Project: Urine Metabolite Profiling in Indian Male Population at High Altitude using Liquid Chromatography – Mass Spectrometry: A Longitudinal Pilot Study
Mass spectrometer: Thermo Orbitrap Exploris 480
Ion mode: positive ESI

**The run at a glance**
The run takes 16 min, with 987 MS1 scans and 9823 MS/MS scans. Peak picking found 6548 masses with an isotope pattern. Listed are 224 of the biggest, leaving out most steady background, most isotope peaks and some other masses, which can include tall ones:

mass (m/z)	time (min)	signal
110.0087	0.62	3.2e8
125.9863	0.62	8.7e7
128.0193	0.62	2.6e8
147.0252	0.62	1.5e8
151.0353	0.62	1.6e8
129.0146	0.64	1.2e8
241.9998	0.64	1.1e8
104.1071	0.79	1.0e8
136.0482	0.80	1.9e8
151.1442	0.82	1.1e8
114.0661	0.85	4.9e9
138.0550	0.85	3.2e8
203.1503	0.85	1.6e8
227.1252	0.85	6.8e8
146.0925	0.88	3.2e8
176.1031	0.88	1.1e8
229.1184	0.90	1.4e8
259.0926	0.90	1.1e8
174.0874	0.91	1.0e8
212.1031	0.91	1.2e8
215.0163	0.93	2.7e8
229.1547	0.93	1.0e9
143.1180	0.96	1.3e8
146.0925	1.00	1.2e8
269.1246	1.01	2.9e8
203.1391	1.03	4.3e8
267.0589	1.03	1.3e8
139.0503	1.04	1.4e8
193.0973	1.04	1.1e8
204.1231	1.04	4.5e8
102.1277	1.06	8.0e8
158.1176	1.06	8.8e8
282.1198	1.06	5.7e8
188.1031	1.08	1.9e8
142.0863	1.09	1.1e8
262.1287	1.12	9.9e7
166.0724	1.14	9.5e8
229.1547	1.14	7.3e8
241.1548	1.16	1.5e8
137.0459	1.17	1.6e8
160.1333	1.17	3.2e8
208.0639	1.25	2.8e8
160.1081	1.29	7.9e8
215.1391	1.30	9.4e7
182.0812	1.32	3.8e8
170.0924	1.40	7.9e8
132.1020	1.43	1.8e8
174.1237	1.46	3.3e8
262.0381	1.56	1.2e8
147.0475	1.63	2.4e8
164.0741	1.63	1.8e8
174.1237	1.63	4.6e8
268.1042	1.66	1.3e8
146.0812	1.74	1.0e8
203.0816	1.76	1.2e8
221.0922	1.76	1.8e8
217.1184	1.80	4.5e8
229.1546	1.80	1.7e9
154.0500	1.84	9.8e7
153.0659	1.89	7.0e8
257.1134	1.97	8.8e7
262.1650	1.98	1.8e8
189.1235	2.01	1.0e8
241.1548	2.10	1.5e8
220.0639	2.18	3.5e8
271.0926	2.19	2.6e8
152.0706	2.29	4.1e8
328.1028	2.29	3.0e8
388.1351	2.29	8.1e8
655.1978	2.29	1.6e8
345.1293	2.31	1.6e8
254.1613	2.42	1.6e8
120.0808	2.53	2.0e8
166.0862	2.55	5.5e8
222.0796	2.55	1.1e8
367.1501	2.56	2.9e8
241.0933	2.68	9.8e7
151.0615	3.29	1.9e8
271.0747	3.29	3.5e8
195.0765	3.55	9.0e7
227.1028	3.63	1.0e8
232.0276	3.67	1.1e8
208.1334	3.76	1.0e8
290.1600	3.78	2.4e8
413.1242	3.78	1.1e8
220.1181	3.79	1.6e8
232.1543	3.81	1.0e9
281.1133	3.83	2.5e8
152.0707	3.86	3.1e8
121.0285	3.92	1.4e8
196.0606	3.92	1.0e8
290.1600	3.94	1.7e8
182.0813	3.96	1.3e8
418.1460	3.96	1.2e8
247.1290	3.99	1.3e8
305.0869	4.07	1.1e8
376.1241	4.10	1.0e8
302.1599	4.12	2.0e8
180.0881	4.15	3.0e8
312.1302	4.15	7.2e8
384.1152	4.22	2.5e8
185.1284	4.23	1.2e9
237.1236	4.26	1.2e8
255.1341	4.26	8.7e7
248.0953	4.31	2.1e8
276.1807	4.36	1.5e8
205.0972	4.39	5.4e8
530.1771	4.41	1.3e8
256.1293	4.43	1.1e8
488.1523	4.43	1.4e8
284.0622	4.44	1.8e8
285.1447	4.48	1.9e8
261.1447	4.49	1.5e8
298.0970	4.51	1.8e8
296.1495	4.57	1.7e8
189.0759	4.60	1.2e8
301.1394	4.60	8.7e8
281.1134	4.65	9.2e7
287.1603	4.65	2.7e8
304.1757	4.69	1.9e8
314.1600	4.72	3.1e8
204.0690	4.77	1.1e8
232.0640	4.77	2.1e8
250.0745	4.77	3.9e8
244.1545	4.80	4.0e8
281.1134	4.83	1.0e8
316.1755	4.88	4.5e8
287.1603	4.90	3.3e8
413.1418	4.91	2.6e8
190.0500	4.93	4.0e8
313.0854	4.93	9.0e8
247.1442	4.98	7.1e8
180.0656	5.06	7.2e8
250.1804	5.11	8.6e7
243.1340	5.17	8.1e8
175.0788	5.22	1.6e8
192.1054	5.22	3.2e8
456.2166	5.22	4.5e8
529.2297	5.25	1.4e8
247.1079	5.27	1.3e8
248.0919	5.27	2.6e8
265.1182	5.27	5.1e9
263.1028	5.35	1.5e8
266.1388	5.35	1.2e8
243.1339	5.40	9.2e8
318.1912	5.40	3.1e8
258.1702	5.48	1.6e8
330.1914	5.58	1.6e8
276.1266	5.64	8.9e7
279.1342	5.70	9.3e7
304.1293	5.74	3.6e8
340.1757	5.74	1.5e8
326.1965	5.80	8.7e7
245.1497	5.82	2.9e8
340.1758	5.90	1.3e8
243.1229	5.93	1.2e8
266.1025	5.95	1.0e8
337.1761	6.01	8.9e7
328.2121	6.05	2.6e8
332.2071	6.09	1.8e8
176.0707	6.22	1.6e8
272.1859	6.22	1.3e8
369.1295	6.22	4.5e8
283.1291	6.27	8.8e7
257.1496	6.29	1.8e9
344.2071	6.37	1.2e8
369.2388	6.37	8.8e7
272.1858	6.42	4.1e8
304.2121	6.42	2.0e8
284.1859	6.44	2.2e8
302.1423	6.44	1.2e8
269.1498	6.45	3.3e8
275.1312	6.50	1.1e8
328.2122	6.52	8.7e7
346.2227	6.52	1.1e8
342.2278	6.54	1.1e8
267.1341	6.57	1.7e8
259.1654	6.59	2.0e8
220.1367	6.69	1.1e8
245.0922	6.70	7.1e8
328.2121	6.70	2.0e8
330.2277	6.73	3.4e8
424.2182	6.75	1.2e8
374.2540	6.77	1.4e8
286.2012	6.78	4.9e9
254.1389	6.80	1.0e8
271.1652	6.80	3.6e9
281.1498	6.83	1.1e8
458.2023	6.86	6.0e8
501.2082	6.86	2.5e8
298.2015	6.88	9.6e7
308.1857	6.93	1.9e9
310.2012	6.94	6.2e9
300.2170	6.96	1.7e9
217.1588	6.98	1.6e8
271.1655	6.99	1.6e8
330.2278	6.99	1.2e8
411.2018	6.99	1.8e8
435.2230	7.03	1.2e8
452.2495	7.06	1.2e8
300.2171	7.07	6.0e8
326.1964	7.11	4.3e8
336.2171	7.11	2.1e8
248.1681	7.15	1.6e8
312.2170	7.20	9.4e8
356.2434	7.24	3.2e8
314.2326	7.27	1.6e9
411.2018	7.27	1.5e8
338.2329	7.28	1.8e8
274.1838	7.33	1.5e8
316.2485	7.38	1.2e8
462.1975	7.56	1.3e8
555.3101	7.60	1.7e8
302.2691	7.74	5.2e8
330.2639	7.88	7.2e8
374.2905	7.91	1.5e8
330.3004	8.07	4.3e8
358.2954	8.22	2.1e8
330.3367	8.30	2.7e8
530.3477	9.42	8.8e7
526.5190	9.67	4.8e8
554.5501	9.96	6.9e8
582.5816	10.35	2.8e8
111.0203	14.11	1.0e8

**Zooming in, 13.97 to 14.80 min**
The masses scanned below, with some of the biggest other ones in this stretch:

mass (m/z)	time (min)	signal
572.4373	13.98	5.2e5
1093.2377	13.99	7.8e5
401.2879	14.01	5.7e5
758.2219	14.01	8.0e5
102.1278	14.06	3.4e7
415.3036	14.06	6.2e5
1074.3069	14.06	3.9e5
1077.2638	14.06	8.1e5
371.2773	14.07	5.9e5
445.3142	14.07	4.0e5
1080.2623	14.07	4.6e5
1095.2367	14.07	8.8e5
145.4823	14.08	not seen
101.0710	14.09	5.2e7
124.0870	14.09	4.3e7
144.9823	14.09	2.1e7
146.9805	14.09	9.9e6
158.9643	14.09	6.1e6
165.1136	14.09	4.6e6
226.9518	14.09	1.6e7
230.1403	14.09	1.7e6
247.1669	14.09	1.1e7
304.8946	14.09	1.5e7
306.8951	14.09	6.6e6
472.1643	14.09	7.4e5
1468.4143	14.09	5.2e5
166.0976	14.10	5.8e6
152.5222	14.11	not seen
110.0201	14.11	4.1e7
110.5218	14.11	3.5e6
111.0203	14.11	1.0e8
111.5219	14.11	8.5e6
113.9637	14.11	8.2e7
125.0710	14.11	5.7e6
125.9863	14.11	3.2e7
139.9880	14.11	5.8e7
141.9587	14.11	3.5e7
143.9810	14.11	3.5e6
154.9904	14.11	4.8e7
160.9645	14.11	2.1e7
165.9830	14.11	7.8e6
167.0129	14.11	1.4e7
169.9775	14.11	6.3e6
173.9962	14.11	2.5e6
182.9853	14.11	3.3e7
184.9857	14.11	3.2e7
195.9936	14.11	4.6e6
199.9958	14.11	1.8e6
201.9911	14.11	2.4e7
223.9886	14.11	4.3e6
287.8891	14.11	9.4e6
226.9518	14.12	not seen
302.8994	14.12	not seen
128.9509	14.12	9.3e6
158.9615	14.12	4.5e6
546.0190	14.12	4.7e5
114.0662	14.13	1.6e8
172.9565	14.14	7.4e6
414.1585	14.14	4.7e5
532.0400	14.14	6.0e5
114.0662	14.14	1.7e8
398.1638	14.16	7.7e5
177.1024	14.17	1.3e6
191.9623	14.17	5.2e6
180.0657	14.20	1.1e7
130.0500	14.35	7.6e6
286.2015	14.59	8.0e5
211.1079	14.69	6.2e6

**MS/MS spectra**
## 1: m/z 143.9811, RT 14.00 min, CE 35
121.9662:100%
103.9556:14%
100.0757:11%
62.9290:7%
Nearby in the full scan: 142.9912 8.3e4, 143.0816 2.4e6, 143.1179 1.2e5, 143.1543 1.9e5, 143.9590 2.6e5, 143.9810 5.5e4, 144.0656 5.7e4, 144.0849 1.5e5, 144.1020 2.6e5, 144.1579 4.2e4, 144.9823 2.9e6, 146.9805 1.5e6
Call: Likely inorganic or metal-containing ion. Estimated probability 0.80. The spectrum may be mixed.

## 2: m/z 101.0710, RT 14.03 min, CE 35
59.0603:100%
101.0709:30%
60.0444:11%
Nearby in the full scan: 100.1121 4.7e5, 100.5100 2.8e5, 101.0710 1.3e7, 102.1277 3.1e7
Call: The ion is C4H9N2O+. Estimated probability 1.00.
Fragment ions:
59.0603 = C2H7N2+ (loss of C2H2O)
60.0444 = C2H6NO+ (loss of C2H3N)
101.0709 = precursor

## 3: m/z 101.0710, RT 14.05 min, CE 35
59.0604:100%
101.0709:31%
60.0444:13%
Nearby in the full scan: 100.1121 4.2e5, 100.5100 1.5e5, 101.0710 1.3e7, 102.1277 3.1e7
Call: The ion is C4H9N2O+. Estimated probability 1.00.
Fragment ions:
59.0604 = C2H7N2+ (loss of C2H2O)
60.0444 = C2H6NO+ (loss of C2H3N)
101.0709 = precursor

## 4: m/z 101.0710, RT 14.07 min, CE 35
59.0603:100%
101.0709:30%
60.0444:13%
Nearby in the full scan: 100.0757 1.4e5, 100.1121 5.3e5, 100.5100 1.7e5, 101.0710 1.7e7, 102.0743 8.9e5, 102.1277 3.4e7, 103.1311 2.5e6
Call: Likely formula C4H8N2O ([M+H]+, ion C4H9N2O+). Estimated probability 0.82.
Possible structures for C4H8N2O [M+H]+ (probability):
N-(1-aminoethylidene)acetamide, CC(=O)N=C(C)N: 10%
N-(methyliminomethyl)acetamide, CN=CNC(C)=O: 5%
something else: 85%
Fragment ions:
59.0603 = C2H7N2+ (loss of C2H2O)
60.0444 = C2H6NO+ (loss of C2H3N)
101.0709 = precursor

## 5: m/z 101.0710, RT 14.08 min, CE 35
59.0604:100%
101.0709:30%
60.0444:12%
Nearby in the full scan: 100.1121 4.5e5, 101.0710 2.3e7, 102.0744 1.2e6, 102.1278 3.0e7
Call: Likely formula C4H8N2O ([M+H]+, ion C4H9N2O+). Estimated probability 0.82.
Possible structures for C4H8N2O [M+H]+ (probability):
N-(1-aminoethylidene)acetamide, CC(=O)N=C(C)N: 20%
N-(methyliminomethyl)acetamide, CN=CNC(C)=O: 5%
something else: 75%
Fragment ions:
59.0604 = C2H7N2+ (loss of C2H2O)
60.0444 = C2H6NO+ (loss of C2H3N)
101.0709 = precursor

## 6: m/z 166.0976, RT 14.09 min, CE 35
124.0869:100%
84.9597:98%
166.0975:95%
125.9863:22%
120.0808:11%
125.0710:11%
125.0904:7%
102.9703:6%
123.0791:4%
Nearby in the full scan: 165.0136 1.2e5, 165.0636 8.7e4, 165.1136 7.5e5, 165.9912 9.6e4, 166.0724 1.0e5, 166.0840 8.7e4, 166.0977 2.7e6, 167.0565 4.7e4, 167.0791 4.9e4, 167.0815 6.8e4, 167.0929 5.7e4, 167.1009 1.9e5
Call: Likely formula C8H11N3O ([M+H]+, ion C8H12N3O+).

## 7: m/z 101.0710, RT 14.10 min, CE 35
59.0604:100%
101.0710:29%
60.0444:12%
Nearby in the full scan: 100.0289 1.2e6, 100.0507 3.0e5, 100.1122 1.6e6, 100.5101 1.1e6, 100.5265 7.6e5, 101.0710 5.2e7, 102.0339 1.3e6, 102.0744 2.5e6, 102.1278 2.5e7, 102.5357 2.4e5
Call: The ion is C4H9N2O+. Estimated probability 1.00.
Fragment ions:
59.0604 = C2H7N2+ (loss of C2H2O)
60.0444 = C2H6NO+ (loss of C2H3N)
101.0710 = precursor

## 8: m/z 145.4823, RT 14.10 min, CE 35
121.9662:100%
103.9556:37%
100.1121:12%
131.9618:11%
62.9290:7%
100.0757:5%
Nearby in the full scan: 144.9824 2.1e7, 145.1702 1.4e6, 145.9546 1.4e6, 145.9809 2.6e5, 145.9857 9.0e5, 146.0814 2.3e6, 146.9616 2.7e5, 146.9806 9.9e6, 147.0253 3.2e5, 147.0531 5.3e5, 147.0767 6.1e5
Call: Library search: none. No confident formula.

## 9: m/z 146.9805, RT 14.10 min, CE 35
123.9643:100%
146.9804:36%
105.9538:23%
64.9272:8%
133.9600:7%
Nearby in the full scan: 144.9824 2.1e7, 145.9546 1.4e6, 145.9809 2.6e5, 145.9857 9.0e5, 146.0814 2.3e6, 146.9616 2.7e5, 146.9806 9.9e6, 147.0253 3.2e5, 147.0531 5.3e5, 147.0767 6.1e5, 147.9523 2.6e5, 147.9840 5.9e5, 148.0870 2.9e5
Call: Probably not a sample metabolite as such: magnesium adduct ion, MgC2H4N2O2Cl+. Estimated probability 0.69.

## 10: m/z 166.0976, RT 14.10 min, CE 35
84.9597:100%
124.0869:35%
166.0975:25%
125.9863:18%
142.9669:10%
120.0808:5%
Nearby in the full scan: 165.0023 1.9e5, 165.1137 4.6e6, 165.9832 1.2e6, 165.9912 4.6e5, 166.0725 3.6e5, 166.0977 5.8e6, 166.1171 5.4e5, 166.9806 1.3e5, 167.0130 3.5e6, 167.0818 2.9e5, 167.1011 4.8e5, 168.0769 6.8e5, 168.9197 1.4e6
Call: Likely formula C8H11N3O ([M+H]+, ion C8H12N3O+). Some main peaks are unassigned, so the spectrum may be mixed.

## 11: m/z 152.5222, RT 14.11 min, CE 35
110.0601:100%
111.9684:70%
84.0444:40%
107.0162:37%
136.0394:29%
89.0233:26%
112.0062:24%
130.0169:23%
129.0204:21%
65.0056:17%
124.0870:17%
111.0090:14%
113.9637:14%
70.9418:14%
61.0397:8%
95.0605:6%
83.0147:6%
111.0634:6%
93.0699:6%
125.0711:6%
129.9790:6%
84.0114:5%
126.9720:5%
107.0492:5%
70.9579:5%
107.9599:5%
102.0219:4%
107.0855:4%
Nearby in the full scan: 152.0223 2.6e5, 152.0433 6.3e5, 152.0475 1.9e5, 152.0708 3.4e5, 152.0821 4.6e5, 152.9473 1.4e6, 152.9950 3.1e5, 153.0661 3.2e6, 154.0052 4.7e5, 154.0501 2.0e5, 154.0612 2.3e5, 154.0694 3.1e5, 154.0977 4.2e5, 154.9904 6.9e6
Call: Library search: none. No confident formula.

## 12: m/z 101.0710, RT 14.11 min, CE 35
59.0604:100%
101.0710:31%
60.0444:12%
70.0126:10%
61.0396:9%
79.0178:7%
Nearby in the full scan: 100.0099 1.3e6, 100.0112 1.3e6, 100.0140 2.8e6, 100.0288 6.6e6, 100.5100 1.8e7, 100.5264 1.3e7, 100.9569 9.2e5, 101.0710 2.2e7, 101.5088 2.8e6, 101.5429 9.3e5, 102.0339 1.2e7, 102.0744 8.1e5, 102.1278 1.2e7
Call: Likely formula C4H8N2O ([M+H]+, ion C4H9N2O+). Estimated probability 0.80. The spectrum may be mixed.
Possible structures for C4H8N2O [M+H]+ (probability):
N-(1-aminoethylidene)acetamide, CC(=O)N=C(C)N: 20%
N-(methyliminomethyl)acetamide, CN=CNC(C)=O: 5%
something else: 75%
Fragment ions:
59.0604 = C2H7N2+ (loss of C2H2O)
60.0444 = C2H6NO+ (loss of C2H3N)
101.0710 = precursor

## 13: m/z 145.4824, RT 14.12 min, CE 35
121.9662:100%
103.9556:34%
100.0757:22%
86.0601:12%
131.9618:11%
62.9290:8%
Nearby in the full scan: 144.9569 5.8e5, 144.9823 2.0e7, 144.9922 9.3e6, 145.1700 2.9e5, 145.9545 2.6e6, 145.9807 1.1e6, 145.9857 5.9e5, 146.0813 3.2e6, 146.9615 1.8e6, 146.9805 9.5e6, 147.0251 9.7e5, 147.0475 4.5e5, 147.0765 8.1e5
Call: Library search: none. No confident formula.

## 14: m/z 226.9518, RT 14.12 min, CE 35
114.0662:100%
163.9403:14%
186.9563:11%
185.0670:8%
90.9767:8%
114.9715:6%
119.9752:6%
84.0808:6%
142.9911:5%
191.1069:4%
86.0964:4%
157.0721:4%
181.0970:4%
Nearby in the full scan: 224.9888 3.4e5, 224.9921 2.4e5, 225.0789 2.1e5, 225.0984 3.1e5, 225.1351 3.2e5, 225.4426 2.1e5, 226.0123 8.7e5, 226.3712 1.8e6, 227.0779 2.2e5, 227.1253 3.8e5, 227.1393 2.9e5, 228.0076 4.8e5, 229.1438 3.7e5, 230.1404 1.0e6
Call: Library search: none. No confident formula.

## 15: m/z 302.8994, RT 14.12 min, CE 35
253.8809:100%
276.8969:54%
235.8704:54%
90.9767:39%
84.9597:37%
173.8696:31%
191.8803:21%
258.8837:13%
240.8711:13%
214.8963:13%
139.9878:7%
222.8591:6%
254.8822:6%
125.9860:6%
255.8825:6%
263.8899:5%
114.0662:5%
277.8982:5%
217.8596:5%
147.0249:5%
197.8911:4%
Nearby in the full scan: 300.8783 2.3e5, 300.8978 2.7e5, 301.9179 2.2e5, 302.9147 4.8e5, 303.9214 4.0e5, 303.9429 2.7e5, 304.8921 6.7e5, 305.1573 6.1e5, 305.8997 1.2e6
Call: Likely inorganic or metal-containing ion. Estimated probability 0.80.

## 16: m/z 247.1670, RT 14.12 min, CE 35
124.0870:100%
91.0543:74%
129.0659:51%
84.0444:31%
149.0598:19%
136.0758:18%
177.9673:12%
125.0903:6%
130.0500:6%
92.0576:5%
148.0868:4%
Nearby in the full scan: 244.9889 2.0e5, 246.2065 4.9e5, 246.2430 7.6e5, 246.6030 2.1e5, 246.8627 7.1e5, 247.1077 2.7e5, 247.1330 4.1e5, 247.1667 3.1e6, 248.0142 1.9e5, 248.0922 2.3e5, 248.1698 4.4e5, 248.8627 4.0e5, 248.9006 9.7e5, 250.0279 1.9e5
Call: Best ion formula, uncertain: C12H19N6+. The call may need more than this one scan. Estimated probability 0.77.
Fragment ions:
91.0543 = C7H7+
124.0870 = C6H10N3+
148.0868 = C8H10N3+ (loss of C4H9N3)

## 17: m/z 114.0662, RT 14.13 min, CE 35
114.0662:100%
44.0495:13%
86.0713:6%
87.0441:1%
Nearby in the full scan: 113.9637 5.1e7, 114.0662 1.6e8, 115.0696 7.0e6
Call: Likely formula C4H7N3O ([M+H]+, ion C4H8N3O+). Estimated probability 0.80.
Possible structures for C4H7N3O [M+H]+ (probability):
Creatinine, CN1CC(=O)NC1=N: 31%
something else: 69%
Fragment ions:
44.0495 = C2H6N+ (loss of C2H2N2O)
86.0713 = C3H8N3+ (loss of CO)
114.0662 = precursor

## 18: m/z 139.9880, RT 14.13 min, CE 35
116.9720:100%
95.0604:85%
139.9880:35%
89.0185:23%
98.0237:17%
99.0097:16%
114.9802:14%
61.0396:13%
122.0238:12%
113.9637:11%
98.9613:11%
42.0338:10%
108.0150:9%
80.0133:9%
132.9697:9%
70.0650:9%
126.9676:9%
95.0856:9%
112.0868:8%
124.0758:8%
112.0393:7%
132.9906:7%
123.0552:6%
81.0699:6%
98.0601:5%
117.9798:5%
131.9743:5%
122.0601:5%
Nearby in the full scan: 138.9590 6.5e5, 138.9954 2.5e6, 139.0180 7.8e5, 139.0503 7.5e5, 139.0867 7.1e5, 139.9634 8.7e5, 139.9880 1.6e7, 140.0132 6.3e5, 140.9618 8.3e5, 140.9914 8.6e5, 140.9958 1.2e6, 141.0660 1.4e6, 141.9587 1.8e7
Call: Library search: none. No confident formula. Low-mass fragments fit 80.0133 C4H2NO+.

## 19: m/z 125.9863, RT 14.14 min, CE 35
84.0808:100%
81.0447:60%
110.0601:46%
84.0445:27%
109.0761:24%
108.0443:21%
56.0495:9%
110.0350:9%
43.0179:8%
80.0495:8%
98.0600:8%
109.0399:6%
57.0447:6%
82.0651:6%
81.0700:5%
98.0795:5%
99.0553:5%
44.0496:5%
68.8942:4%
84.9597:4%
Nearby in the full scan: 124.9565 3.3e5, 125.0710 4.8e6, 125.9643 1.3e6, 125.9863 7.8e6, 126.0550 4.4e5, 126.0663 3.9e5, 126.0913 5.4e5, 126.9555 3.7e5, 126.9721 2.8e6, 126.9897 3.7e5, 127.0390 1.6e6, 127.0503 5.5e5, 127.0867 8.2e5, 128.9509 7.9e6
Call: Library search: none. No confident formula.

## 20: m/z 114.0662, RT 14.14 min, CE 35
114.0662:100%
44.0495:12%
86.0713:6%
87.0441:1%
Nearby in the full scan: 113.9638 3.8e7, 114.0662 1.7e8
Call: Likely formula C4H7N3O ([M+H]+, ion C4H8N3O+). Estimated probability 0.78.
Possible structures for C4H7N3O [M+H]+ (probability):
Creatinine, CN1CC(=O)NC1=N: 35%
something else: 65%
Fragment ions:
44.0495 = C2H6N+ (loss of C2H2N2O)
86.0713 = C3H8N3+ (loss of CO)
114.0662 = precursor

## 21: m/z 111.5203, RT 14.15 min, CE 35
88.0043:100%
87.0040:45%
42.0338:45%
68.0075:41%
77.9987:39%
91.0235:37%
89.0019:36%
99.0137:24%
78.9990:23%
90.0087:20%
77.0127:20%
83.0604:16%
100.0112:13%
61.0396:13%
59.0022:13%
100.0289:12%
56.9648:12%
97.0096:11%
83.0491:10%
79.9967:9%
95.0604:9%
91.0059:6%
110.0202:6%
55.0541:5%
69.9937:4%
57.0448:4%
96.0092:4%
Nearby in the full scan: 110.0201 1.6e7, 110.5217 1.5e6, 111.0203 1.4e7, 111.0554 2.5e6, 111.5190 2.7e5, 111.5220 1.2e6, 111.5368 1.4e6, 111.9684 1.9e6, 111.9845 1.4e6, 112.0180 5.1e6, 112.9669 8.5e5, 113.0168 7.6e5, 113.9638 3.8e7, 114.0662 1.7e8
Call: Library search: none. No confident formula. The spectrum may be mixed.

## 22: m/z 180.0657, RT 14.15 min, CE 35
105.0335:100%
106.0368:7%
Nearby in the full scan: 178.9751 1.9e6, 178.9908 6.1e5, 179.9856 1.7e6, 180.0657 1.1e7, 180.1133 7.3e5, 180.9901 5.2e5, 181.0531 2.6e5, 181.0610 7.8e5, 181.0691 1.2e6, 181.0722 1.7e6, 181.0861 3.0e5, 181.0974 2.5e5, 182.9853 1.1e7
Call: The ion is C9H10NO3+. Estimated probability 1.00. Likely class: Benzene and substituted derivatives.
Fragment ions:
105.0335 = C7H5O+ (loss of C2H5NO2)

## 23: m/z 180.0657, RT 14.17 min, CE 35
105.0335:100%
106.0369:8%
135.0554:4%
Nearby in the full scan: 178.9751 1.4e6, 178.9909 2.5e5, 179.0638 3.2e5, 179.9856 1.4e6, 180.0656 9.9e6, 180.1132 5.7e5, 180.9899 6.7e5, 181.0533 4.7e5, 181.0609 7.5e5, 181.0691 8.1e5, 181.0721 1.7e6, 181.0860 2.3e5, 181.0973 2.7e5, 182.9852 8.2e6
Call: The ion is C9H10NO3+. Estimated probability 1.00.
Fragment ions:
105.0335 = C7H5O+ (loss of C2H5NO2)

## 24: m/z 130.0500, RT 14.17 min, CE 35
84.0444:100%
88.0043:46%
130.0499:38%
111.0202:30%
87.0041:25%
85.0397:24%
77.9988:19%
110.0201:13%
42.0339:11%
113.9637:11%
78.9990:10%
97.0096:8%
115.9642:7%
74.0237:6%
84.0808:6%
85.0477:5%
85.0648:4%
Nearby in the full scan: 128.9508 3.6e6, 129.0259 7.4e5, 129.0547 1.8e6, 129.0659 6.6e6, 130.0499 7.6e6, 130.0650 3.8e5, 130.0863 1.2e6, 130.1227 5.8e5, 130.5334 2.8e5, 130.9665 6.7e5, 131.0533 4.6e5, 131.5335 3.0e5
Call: The ion is C5H8NO3+.

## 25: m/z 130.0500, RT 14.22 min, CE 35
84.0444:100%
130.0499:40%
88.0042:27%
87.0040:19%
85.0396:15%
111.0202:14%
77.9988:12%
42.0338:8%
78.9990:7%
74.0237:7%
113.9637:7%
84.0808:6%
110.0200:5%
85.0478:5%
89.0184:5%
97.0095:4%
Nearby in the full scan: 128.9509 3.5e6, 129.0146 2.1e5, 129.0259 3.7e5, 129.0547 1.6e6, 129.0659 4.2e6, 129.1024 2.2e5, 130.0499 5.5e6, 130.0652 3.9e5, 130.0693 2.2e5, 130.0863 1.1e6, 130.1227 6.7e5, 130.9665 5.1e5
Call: The ion is C5H8NO3+. Estimated probability 1.00.
Fragment ions:
42.0338 = C2H4N+ (loss of C3H4O3)
74.0237 = C2H4NO2+ (loss of C3H4O)
84.0444 = C4H6NO+ (loss of CH2O2)
130.0499 = precursor

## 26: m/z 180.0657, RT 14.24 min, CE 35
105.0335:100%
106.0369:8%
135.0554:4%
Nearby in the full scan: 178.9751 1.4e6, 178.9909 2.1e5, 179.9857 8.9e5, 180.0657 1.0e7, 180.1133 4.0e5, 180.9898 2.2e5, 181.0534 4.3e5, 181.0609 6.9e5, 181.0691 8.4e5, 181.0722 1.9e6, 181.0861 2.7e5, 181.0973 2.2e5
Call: The ion is C9H10NO3+. Estimated probability 1.00. Likely class: Benzene and substituted derivatives.
Fragment ions:
105.0335 = C7H5O+ (loss of C2H5NO2)

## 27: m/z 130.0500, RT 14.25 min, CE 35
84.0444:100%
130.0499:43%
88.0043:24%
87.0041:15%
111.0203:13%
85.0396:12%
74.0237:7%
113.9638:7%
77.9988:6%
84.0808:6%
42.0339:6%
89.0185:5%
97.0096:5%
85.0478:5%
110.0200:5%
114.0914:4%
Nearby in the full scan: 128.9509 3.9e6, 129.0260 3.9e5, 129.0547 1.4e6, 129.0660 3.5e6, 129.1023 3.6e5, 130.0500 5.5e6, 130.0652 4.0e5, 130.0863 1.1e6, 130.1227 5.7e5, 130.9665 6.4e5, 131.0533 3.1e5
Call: The ion is C5H8NO3+. Estimated probability 1.00.
Fragment ions:
42.0339 = C2H4N+ (loss of C3H4O3)
74.0237 = C2H4NO2+ (loss of C3H4O)
84.0444 = C4H6NO+ (loss of CH2O2)
130.0499 = precursor

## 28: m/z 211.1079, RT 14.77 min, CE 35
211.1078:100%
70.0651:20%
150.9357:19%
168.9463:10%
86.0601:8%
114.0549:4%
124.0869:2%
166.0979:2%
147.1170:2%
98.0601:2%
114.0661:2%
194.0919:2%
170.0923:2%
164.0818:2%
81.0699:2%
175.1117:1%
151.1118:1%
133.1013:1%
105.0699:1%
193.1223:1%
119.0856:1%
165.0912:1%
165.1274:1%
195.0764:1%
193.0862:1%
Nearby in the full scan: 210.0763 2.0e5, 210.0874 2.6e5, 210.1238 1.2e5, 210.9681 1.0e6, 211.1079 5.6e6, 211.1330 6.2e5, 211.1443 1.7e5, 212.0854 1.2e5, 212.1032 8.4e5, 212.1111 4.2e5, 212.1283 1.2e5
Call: Likely formula C10H14N2O3 ([M+H]+, ion C10H15N2O3+).

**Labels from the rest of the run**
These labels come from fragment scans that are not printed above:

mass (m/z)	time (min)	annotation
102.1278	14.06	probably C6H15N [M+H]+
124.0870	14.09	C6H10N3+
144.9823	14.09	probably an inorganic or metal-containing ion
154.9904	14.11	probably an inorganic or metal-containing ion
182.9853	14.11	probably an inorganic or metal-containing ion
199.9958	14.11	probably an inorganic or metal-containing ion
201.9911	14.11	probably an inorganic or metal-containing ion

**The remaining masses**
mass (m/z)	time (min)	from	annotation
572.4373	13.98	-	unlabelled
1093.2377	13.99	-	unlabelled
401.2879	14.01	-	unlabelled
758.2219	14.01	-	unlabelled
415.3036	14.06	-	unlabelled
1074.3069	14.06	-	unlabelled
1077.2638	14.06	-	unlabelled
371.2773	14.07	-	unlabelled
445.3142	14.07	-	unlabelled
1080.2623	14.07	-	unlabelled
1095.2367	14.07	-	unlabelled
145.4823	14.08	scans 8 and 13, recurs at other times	unlabelled (perhaps background, or a peak's tail)
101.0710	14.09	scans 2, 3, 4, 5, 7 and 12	probably C4H8N2O [M+H]+
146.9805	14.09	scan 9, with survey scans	probably an isotope peak of 144.9823
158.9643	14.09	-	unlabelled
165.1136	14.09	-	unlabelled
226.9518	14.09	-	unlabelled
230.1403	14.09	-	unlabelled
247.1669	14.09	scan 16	tentatively C12H19N6+
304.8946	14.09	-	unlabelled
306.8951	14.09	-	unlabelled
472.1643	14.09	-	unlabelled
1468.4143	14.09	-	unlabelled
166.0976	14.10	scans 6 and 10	probably C8H11N3O [M+H]+
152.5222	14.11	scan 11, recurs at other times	unlabelled (perhaps background, or a peak's tail)
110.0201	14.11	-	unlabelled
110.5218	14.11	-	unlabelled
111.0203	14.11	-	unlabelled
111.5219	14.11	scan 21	unlabelled
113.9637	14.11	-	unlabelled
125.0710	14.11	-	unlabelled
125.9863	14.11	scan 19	unlabelled
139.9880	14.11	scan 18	unlabelled
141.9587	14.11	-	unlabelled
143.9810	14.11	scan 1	probably an inorganic or metal-containing ion
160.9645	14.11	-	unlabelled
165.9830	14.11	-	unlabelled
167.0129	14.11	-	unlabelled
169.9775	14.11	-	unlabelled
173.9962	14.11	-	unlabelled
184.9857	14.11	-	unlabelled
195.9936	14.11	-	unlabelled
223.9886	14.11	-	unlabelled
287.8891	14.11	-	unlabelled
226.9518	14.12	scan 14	unlabelled
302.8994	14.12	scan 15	probably an inorganic or metal-containing ion (not in the survey scan, so doubtful)
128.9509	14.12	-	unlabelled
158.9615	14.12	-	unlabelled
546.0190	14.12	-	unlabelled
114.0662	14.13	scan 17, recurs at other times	probably C4H7N3O [M+H]+ (perhaps background, or a peak's tail)
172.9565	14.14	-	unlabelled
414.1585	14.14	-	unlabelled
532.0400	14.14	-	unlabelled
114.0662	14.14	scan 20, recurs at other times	probably C4H7N3O [M+H]+ (perhaps background, or a peak's tail)
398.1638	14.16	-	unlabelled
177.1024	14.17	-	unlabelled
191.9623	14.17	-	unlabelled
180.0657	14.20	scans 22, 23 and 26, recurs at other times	C9H10NO3+ (perhaps background, or a peak's tail)
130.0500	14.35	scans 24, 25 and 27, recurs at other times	probably C5H8NO3+ (perhaps background, or a peak's tail)
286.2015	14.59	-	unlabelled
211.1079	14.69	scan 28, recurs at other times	probably C10H14N2O3 [M+H]+ (perhaps background, or a peak's tail)